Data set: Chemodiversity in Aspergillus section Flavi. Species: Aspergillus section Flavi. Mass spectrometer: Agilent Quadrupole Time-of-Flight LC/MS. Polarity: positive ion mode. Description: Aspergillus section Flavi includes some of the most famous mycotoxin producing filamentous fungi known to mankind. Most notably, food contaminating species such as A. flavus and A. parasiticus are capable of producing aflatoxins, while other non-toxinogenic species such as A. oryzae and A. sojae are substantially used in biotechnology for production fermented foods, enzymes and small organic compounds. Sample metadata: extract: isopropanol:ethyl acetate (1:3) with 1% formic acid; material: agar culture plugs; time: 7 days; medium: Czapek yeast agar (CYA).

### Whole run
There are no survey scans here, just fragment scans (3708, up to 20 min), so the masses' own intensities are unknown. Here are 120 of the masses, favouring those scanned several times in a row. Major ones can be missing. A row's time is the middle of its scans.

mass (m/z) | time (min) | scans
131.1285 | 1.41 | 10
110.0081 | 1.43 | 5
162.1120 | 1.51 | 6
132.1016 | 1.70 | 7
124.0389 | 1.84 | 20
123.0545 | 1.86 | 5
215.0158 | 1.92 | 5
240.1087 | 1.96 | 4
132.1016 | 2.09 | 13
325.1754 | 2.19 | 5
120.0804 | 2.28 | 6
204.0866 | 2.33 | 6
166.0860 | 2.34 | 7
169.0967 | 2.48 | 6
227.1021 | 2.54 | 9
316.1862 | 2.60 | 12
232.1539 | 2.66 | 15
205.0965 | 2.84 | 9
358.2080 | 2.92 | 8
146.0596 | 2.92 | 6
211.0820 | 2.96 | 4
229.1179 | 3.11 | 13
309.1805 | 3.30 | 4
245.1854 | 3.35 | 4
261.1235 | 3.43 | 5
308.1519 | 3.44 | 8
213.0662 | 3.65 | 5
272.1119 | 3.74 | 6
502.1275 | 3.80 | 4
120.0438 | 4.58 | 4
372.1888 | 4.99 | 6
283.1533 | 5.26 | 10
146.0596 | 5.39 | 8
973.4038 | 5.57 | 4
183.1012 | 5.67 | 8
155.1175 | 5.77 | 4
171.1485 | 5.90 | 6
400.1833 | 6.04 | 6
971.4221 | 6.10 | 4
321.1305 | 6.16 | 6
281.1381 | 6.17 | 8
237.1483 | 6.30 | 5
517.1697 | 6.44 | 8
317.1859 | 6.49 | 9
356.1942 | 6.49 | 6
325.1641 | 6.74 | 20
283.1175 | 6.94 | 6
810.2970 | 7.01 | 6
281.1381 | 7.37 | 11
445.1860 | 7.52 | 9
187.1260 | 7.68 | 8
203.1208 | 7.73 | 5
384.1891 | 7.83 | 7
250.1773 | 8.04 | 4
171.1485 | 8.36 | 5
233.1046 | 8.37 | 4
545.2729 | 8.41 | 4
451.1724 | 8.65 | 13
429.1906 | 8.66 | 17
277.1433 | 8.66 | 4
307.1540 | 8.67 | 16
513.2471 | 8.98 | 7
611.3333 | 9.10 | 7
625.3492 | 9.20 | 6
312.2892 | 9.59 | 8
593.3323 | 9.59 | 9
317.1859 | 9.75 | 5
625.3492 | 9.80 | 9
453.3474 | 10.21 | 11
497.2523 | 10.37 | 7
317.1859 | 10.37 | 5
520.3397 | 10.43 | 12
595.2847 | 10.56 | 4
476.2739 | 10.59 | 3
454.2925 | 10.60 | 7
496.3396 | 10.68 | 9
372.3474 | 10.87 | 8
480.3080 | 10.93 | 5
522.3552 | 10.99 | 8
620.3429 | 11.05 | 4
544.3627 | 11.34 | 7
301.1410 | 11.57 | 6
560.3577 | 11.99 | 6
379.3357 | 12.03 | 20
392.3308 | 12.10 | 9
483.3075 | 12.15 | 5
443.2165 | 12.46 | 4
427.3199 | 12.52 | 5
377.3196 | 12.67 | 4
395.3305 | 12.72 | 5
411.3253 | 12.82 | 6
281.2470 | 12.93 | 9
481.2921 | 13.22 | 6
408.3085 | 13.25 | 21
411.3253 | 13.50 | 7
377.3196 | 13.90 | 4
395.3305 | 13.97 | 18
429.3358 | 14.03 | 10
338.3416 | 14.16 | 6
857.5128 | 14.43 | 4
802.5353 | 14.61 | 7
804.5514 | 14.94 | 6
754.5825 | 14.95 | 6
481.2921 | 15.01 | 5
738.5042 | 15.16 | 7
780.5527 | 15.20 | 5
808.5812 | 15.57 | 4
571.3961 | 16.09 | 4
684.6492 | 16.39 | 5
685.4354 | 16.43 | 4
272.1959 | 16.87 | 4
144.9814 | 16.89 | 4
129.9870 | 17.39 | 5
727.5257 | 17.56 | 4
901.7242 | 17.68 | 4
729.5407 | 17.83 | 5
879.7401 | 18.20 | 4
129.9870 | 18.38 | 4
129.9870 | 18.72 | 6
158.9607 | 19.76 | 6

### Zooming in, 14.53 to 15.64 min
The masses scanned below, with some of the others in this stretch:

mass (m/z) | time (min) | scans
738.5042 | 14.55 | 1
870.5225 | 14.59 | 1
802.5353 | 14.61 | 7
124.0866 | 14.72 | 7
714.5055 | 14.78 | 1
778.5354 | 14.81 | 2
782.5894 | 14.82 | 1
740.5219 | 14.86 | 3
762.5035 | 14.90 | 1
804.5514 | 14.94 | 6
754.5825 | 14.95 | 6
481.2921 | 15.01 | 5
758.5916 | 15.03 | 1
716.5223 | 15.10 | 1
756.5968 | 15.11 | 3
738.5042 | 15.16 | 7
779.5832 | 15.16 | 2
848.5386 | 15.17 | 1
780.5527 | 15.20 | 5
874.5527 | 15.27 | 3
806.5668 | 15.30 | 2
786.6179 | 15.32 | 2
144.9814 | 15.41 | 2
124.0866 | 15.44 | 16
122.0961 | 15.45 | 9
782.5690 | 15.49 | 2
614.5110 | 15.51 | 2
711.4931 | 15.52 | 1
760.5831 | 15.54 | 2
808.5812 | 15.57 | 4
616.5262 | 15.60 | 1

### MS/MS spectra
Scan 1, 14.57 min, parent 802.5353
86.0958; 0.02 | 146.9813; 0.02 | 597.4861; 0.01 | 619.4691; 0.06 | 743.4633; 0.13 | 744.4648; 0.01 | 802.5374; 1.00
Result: Ion C44H78NNaO8P+, likely [M+Na]+ of C44H78NO8P; structure open. Likely class: Glycerophospholipids.
Peaks:
m/z 86.0958 C5H12N+
m/z 146.9813 C2H5NaO4P+
m/z 743.4633 C41H69NaO8P+ (C3H9N lost)
m/z 802.5374 C44H78NNaO8P+ (precursor)

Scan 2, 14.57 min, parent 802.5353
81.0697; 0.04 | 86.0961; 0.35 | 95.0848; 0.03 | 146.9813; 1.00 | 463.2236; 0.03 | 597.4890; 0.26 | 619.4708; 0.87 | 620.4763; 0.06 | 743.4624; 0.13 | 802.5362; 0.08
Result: Composition C44H78NNaO8P+; not identified further. Likely class: Glycerophospholipids.
Peaks:
m/z 86.0961 C5H12N+
m/z 146.9813 C2H5NaO4P+
m/z 743.4624 C41H69NaO8P+ (C3H9N lost)
m/z 802.5362 C44H78NNaO8P+ (precursor)

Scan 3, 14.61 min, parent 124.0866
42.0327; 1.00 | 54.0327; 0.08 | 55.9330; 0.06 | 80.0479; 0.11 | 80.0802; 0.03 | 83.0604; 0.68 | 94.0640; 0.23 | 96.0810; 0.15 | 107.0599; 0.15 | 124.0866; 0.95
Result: Composition C6H10N3+; not identified further. This scan alone may not settle the call.

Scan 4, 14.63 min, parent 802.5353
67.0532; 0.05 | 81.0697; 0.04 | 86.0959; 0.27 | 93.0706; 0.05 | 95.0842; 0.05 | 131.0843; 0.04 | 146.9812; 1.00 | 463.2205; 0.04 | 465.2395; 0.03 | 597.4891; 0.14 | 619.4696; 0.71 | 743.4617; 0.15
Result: Best ion formula, uncertain: C44H78NNaO8P+. Likely class: Glycerophospholipids.
Peaks:
m/z 67.0532 C5H7+
m/z 81.0697 C6H9+
m/z 86.0959 C5H12N+
m/z 93.0706 C7H9+
m/z 146.9812 C2H5NaO4P+
m/z 743.4617 C41H69NaO8P+ (C3H9N lost)

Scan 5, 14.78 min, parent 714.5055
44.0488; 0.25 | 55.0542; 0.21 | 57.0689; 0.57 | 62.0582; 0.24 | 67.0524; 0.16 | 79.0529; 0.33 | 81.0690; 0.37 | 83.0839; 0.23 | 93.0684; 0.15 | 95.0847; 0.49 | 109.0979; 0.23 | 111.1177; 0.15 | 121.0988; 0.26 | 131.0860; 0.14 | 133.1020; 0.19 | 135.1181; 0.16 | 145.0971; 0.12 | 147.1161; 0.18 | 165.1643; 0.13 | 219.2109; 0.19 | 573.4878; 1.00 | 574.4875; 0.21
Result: PE 34:3, C39H72NO8P, [M+H]+; phosphatidylethanolamine by its class-specific fragments.
Peaks:
m/z 44.0488 C2H6N+
m/z 55.0542 C4H7+
m/z 57.0689 C4H9+
m/z 81.0690 C6H9+
m/z 95.0847 C7H11+
m/z 131.0860 C10H11+
m/z 147.1161 C11H15+
m/z 165.1643 C12H21+
m/z 219.2109 C16H27+
m/z 573.4878 C37H65O4+

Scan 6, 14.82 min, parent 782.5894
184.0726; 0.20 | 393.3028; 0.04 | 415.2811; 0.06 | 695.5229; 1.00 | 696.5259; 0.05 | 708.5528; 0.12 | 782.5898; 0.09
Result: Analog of DGTS 36:6; mass difference +26.0157, +C2H2. Likely C48H79NO7, observed as [M+H]+. The link is tentative.
Peaks:
m/z 415.2811 C26H39O4+
m/z 695.5229 C44H71O6+ (C4H9NO lost)
m/z 708.5528 C45H74NO5+ (C3H6O2 lost)
m/z 782.5898 C48H80NO7+ (precursor)

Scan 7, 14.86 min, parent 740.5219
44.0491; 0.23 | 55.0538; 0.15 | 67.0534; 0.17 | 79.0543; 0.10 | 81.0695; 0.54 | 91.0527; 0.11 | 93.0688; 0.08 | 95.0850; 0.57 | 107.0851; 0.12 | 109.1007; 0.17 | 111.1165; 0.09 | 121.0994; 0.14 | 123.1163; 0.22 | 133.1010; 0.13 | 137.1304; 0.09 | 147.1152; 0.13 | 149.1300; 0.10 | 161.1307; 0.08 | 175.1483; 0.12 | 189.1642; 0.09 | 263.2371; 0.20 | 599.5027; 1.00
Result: phosphatidylethanolamine; PE 36:4; C41H74NO8P; [M+H]+.
Peaks:
m/z 44.0491 C2H6N+
m/z 55.0538 C4H7+
m/z 67.0534 C5H7+
m/z 79.0543 C6H7+
m/z 81.0695 C6H9+
m/z 93.0688 C7H9+
m/z 95.0850 C7H11+
m/z 107.0851 C8H11+
m/z 109.1007 C8H13+
m/z 111.1165 C8H15+
m/z 123.1163 C9H15+
m/z 133.1010 C10H13+
m/z 175.1483 C13H19+
m/z 189.1642 C14H21+
m/z 263.2371 C18H31O+
m/z 599.5027 C39H67O4+

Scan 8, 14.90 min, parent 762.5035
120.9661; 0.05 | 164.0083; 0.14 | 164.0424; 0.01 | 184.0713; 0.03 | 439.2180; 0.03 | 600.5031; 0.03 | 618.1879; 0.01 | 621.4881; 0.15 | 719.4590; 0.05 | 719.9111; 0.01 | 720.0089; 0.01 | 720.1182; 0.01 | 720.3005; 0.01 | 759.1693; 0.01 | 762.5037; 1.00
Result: Appears at about the same time as scan 7, and the two masses fit one molecule, C41H74NO8P, as [M+H]+ there and [M+Na]+ here. The ion is then C41H74NNaO8P+.
Peaks:
m/z 164.0083 C2H8NNaO4P+
m/z 621.4881 C37H68NO4P+•
m/z 719.4590 C39H69NaO8P+ (C2H5N lost)
m/z 762.5037 C41H74NNaO8P+ (precursor)

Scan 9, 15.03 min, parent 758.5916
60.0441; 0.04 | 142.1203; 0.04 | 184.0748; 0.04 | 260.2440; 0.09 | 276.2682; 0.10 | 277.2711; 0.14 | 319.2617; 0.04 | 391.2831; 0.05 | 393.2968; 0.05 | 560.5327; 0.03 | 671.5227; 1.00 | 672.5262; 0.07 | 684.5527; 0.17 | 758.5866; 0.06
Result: Best ion formula, uncertain: C46H80NO7+.
Peaks:
m/z 276.2682 C19H34N+
m/z 319.2617 C21H35O2+
m/z 391.2831 C24H39O4+
m/z 393.2968 C24H41O4+
m/z 671.5227 C42H71O6+ (C4H9NO lost)
m/z 684.5527 C43H74NO5+ (C3H6O2 lost)
m/z 758.5866 C46H80NO7+ (precursor)

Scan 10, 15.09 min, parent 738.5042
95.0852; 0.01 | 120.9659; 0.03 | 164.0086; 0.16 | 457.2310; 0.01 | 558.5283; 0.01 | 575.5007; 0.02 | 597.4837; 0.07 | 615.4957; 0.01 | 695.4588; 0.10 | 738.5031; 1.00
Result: Ion C39H74NNaO8P+, likely [M+Na]+ of C39H74NO8P; structure open. Likely class: Glycerophospholipids.
Peaks:
m/z 95.0852 C7H11+
m/z 164.0086 C2H8NNaO4P+
m/z 597.4837 C37H66NaO4+
m/z 615.4957 C37H68NaO5+
m/z 695.4588 C37H69NaO8P+ (C2H5N lost)
m/z 738.5031 C39H74NNaO8P+ (precursor)

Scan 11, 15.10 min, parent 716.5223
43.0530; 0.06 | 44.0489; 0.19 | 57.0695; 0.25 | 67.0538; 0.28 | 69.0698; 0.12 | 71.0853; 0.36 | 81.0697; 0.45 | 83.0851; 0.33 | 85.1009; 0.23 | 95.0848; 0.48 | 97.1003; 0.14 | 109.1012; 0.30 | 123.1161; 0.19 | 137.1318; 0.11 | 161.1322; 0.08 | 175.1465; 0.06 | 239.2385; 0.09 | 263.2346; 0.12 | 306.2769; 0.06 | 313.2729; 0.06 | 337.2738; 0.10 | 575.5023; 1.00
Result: Appears at about the same time as scan 10, and together they fit one molecule, C39H74NO8P, as [M+Na]+ there and [M+H]+ here. phosphatidylethanolamine; PE 34:2; C39H74NO8P; [M+H]+.
Peaks:
m/z 44.0489 C2H6N+
m/z 57.0695 C4H9+
m/z 67.0538 C5H7+
m/z 69.0698 C5H9+
m/z 71.0853 C5H11+
m/z 81.0697 C6H9+
m/z 83.0851 C6H11+
m/z 85.1009 C6H13+
m/z 95.0848 C7H11+
m/z 97.1003 C7H13+
m/z 109.1012 C8H13+
m/z 123.1161 C9H15+
m/z 137.1318 C10H17+
m/z 161.1322 C12H17+
m/z 306.2769 C20H36NO+
m/z 313.2729 C19H37O3+
m/z 337.2738 C21H37O3+
m/z 575.5023 C37H67O4+

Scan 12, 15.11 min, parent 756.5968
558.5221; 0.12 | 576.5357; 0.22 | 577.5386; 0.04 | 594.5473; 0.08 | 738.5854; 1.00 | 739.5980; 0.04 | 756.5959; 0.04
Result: Ion C43H82NO9+, likely [M+H]+ of C43H81NO9; structure open. Likely class: Sphingolipids.
Peaks:
m/z 558.5221 C37H68NO2+
m/z 576.5357 C37H70NO3+
m/z 594.5473 C37H72NO4+
m/z 738.5854 C43H80NO8+ (H2O lost)
m/z 756.5959 C43H82NO9+ (precursor)

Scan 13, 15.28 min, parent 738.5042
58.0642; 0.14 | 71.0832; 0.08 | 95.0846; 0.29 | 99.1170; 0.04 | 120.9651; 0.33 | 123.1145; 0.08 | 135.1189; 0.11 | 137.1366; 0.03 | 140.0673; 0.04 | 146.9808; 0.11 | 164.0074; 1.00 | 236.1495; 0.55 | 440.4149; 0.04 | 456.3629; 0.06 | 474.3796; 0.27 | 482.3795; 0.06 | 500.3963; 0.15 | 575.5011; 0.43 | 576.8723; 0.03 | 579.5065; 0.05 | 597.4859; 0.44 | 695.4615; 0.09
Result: Appears at about the same time as scan 11, and together they fit one molecule, C39H74NO8P, as [M+H]+ there and [M+Na]+ here. That would make the ion C39H74NNaO8P+.
Peaks:
m/z 58.0642 C3H8N+
m/z 95.0846 C7H11+
m/z 140.0673 C5H11NNaO2+
m/z 146.9808 C2H5NaO4P+
m/z 164.0074 C2H8NNaO4P+
m/z 236.1495 C10H22NO5+
m/z 456.3629 C24H51NNaO5+
m/z 482.3795 C26H53NNaO5+
m/z 695.4615 C37H69NaO8P+ (C2H5N lost)

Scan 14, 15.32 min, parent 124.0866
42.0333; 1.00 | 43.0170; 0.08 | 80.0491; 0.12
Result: Ion C6H10N3+, likely [M+H]+ of C6H9N3; structure open.
Peaks:
m/z 42.0333 C2H4N+ (C4H6N2 lost)
m/z 80.0491 C5H6N+ (CH4N2 lost)
Ranked candidates for C6H9N3 [M+H]+:
benzene-1,2,4-triamine, Nc1ccc(N)c(N)c1: 0.24
N'-[(E)-3-cyanobut-2-enyl]methanimidamide, CC(C#N)=CCN=CN: 0.04
2,3,3a,7a-tetrahydro-1H-pyrazolo[4,3-b]pyridine, C1=CC2NNCC2N=C1: 0.04
none of these: 0.68

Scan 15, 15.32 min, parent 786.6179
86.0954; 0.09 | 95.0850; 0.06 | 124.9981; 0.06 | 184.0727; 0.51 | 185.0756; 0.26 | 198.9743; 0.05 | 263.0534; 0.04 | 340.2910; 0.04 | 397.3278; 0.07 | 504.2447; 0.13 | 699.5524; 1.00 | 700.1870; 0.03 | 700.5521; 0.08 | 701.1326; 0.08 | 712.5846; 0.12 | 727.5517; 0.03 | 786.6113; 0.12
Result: By mass alone: 95.0850 C7H11+, 86.0954 C5H12N+.

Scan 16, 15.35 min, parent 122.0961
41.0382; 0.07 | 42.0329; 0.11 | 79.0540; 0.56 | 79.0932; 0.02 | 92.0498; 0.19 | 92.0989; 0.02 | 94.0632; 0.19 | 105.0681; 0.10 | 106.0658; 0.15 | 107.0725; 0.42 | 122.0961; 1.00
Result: Ion C8H12N+, likely [M+H]+ of C8H11N; structure open. Likely class: Pyridines and derivatives.
Peaks:
m/z 41.0382 C3H5+ (C5H7N lost)
m/z 42.0329 C2H4N+ (C6H8 lost)
m/z 79.0540 C6H7+ (C2H5N lost)
m/z 92.0498 C6H6N+ (C2H6 lost)
m/z 106.0658 C7H8N+ (CH4 lost)
m/z 107.0725 C7H9N+•
m/z 122.0961 C8H12N+ (precursor)
Ranked candidates for C8H11N [M+H]+:
2,4,6-Trimethylpyridine, Cc1cc(C)nc(C)c1: 0.14
5-Ethyl-2-methylpyridine, CCc1ccc(C)nc1: 0.04
2,3,6-trimethylpyridine, Cc1ccc(C)c(C)n1: 0.03
none of these: 0.79

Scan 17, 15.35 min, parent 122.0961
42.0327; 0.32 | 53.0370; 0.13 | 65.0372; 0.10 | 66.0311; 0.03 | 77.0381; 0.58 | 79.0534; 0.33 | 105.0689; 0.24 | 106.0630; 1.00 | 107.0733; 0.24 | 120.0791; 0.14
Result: Composition C8H12N+; not identified further. This scan alone may not settle the call.

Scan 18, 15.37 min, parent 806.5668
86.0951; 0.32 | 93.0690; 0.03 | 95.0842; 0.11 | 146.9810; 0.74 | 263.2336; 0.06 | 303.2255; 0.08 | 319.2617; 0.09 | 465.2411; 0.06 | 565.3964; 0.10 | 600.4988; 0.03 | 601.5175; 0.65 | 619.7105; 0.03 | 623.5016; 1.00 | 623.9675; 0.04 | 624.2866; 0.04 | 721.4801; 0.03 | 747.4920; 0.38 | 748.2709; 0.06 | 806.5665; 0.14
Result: Best ion formula, uncertain: C44H82NNaO8P+. Likely class: Glycerophospholipids.
Peaks:
m/z 146.9810 C2H5NaO4P+
m/z 263.2336 C16H32NaO+
m/z 565.3964 C31H59NaO5P+
m/z 747.4920 C41H73NaO8P+ (C3H9N lost)
m/z 806.5665 C44H82NNaO8P+ (precursor)

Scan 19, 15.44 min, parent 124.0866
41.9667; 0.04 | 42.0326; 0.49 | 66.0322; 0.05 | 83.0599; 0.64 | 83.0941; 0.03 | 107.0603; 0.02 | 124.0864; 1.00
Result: Composition C6H10N3+; not identified further. This scan alone may not settle the call.
Peaks:
m/z 83.0599 C4H7N2+ (C2H3N lost)
m/z 124.0864 C6H10N3+ (precursor)

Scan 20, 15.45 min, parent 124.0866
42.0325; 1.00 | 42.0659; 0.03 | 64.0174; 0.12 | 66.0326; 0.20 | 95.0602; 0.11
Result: Best ion formula, uncertain: C6H10N3+.

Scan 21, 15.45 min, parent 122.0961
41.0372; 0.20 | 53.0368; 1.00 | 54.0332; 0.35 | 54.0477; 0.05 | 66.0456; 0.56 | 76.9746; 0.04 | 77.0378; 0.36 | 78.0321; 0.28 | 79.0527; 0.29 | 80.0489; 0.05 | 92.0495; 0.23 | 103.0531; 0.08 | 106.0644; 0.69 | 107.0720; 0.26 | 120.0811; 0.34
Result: Composition C8H12N+; not identified further. Likely class: Pyridines and derivatives.
Peaks:
m/z 54.0332 C3H4N+ (C5H8 lost)
m/z 77.0378 C6H5+ (C2H7N lost)
m/z 80.0489 C5H6N+ (C3H6 lost)
m/z 92.0495 C6H6N+ (C2H6 lost)
m/z 106.0644 C7H8N+ (CH4 lost)
m/z 107.0720 C7H9N+•

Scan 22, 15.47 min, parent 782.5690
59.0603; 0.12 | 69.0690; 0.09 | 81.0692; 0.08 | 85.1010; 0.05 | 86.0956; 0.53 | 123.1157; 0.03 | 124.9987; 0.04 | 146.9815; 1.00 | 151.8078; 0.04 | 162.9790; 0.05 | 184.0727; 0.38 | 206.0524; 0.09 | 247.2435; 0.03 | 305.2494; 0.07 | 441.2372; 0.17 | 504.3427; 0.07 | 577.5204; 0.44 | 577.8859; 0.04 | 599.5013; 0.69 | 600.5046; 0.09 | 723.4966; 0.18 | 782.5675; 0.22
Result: Likely the lipid PC 34:1 (C42H82NO8P, [M+Na]+).
Peaks:
m/z 69.0690 C5H9+
m/z 81.0692 C6H9+
m/z 85.1010 C6H13+
m/z 86.0956 C5H12N+
m/z 146.9815 C2H5NaO4P+
m/z 162.9790 C4H4O5P+
m/z 441.2372 C21H39NaO6P+
m/z 782.5675 C42H82NNaO8P+ (precursor)

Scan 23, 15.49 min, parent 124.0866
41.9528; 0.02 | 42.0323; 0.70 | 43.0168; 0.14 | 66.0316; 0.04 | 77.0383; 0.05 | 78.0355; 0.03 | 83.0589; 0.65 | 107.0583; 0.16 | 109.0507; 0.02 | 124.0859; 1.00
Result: Composition C6H10N3+; not identified further. This scan alone may not settle the call.

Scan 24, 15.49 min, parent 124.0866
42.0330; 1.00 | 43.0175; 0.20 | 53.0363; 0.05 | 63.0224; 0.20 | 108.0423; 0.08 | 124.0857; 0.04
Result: Best ion formula, uncertain: C6H10N3+.
Peaks:
m/z 42.0330 C2H4N+ (C4H6N2 lost)
m/z 63.0224 C5H3+ (CH7N3 lost)
m/z 124.0857 C6H10N3+ (precursor)
Ranked candidates for C6H9N3 [M+H]+:
(2,5-dimethylpyrrol-1-yl)diazene, Cc1ccc(C)n1N=N: 0.07
Ampyzine, CN(C)c1cnccn1: 0.04
none of these: 0.89

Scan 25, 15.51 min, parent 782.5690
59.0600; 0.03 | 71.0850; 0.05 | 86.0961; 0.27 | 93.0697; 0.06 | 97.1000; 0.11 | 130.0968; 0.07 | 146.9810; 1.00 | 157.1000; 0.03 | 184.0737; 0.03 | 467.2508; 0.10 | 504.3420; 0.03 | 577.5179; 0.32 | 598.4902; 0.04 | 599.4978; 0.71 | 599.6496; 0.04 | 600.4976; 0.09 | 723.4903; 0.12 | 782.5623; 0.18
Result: [M+Na]+ of PC 34:1, C42H82NO8P.
Peaks:
m/z 71.0850 C5H11+
m/z 86.0961 C5H12N+
m/z 93.0697 C7H9+
m/z 97.1000 C7H13+
m/z 146.9810 C2H5NaO4P+
m/z 467.2508 C23H41NaO6P+
m/z 599.4978 C37H68NaO4+
m/z 600.4976 C36H67NNaO4+
m/z 723.4903 C39H73NaO8P+ (C3H9N lost)
m/z 782.5623 C42H82NNaO8P+ (precursor)

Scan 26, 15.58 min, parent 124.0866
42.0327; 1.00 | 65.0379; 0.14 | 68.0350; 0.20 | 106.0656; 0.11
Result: Best ion formula, uncertain: C6H10N3+.

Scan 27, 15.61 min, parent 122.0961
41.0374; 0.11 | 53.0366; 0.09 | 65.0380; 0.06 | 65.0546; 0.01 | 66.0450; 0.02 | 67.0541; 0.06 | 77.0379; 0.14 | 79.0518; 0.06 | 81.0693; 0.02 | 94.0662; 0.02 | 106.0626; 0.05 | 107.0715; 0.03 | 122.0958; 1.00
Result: Composition C8H12N+; not identified further. This scan alone may not settle the call.

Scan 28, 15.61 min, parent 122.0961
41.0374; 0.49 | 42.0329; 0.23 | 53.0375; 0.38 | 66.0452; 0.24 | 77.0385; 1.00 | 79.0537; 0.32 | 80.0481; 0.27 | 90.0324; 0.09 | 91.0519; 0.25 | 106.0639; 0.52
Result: Ion C8H12N+, likely [M+H]+ of C8H11N; structure open. Likely class: Pyridines and derivatives. This scan alone may not settle the call.
Peaks:
m/z 42.0329 C2H4N+ (C6H8 lost)
m/z 53.0375 C4H5+ (C4H7N lost)
m/z 77.0385 C6H5+ (C2H7N lost)
m/z 79.0537 C6H7+ (C2H5N lost)
m/z 106.0639 C7H8N+ (CH4 lost)
Ranked candidates for C8H11N [M+H]+:
2,4,6-Trimethylpyridine, Cc1cc(C)nc(C)c1: 0.13
2,3,6-trimethylpyridine, Cc1ccc(C)c(C)n1: 0.04
none of these: 0.83

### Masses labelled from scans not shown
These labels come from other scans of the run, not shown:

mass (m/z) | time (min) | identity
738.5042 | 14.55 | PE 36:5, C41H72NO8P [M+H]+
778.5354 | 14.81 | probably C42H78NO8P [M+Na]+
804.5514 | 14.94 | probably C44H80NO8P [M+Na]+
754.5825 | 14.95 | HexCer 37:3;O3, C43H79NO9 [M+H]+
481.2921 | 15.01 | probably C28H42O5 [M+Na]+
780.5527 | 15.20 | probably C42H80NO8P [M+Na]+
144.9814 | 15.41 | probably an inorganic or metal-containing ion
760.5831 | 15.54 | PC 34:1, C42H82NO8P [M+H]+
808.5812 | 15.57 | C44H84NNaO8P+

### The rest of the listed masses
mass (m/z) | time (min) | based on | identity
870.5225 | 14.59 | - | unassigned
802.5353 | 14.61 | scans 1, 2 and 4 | probably C44H78NO8P [M+Na]+
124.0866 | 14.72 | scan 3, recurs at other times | probably C6H10N3+ (perhaps background, or a peak's tail)
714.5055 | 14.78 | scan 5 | PE 34:3, C39H72NO8P [M+H]+
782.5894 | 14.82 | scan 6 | probably C48H79NO7 [M+H]+
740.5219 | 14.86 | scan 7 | PE 36:4, C41H74NO8P [M+H]+
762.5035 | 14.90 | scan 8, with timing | probably [M+Na]+ of the molecule that gives 740.5219 (PE 36:4)
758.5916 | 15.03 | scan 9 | tentatively C46H80NO7+
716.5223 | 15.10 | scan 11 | PE 34:2, C39H74NO8P [M+H]+
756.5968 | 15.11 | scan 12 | probably C43H81NO9 [M+H]+
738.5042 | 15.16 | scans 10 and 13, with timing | probably [M+Na]+ of the molecule that gives 716.5223 (PE 34:2)
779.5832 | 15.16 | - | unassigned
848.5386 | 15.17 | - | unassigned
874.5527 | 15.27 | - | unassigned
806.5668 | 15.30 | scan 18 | tentatively C44H82NNaO8P+
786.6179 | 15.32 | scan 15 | unassigned
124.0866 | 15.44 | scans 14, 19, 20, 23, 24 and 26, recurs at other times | probably C6H9N3 [M+H]+ (perhaps background, or a peak's tail)
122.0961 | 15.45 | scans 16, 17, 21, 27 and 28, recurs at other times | probably C8H11N [M+H]+ (perhaps background, or a peak's tail)
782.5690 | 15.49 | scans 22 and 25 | likely PC 34:1, C42H82NO8P [M+Na]+
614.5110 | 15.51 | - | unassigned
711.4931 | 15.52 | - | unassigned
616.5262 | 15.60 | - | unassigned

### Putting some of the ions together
- At 14.86 min, 2 masses probably come from one molecule, PE 36:4 (C41H74NO8P): 740.5219 [M+H]+ and 762.5035 [M+Na]+.
- At 15.10 min, 2 masses probably come from one molecule, PE 34:2 (C39H74NO8P): 716.5223 [M+H]+ and 738.5042 [M+Na]+.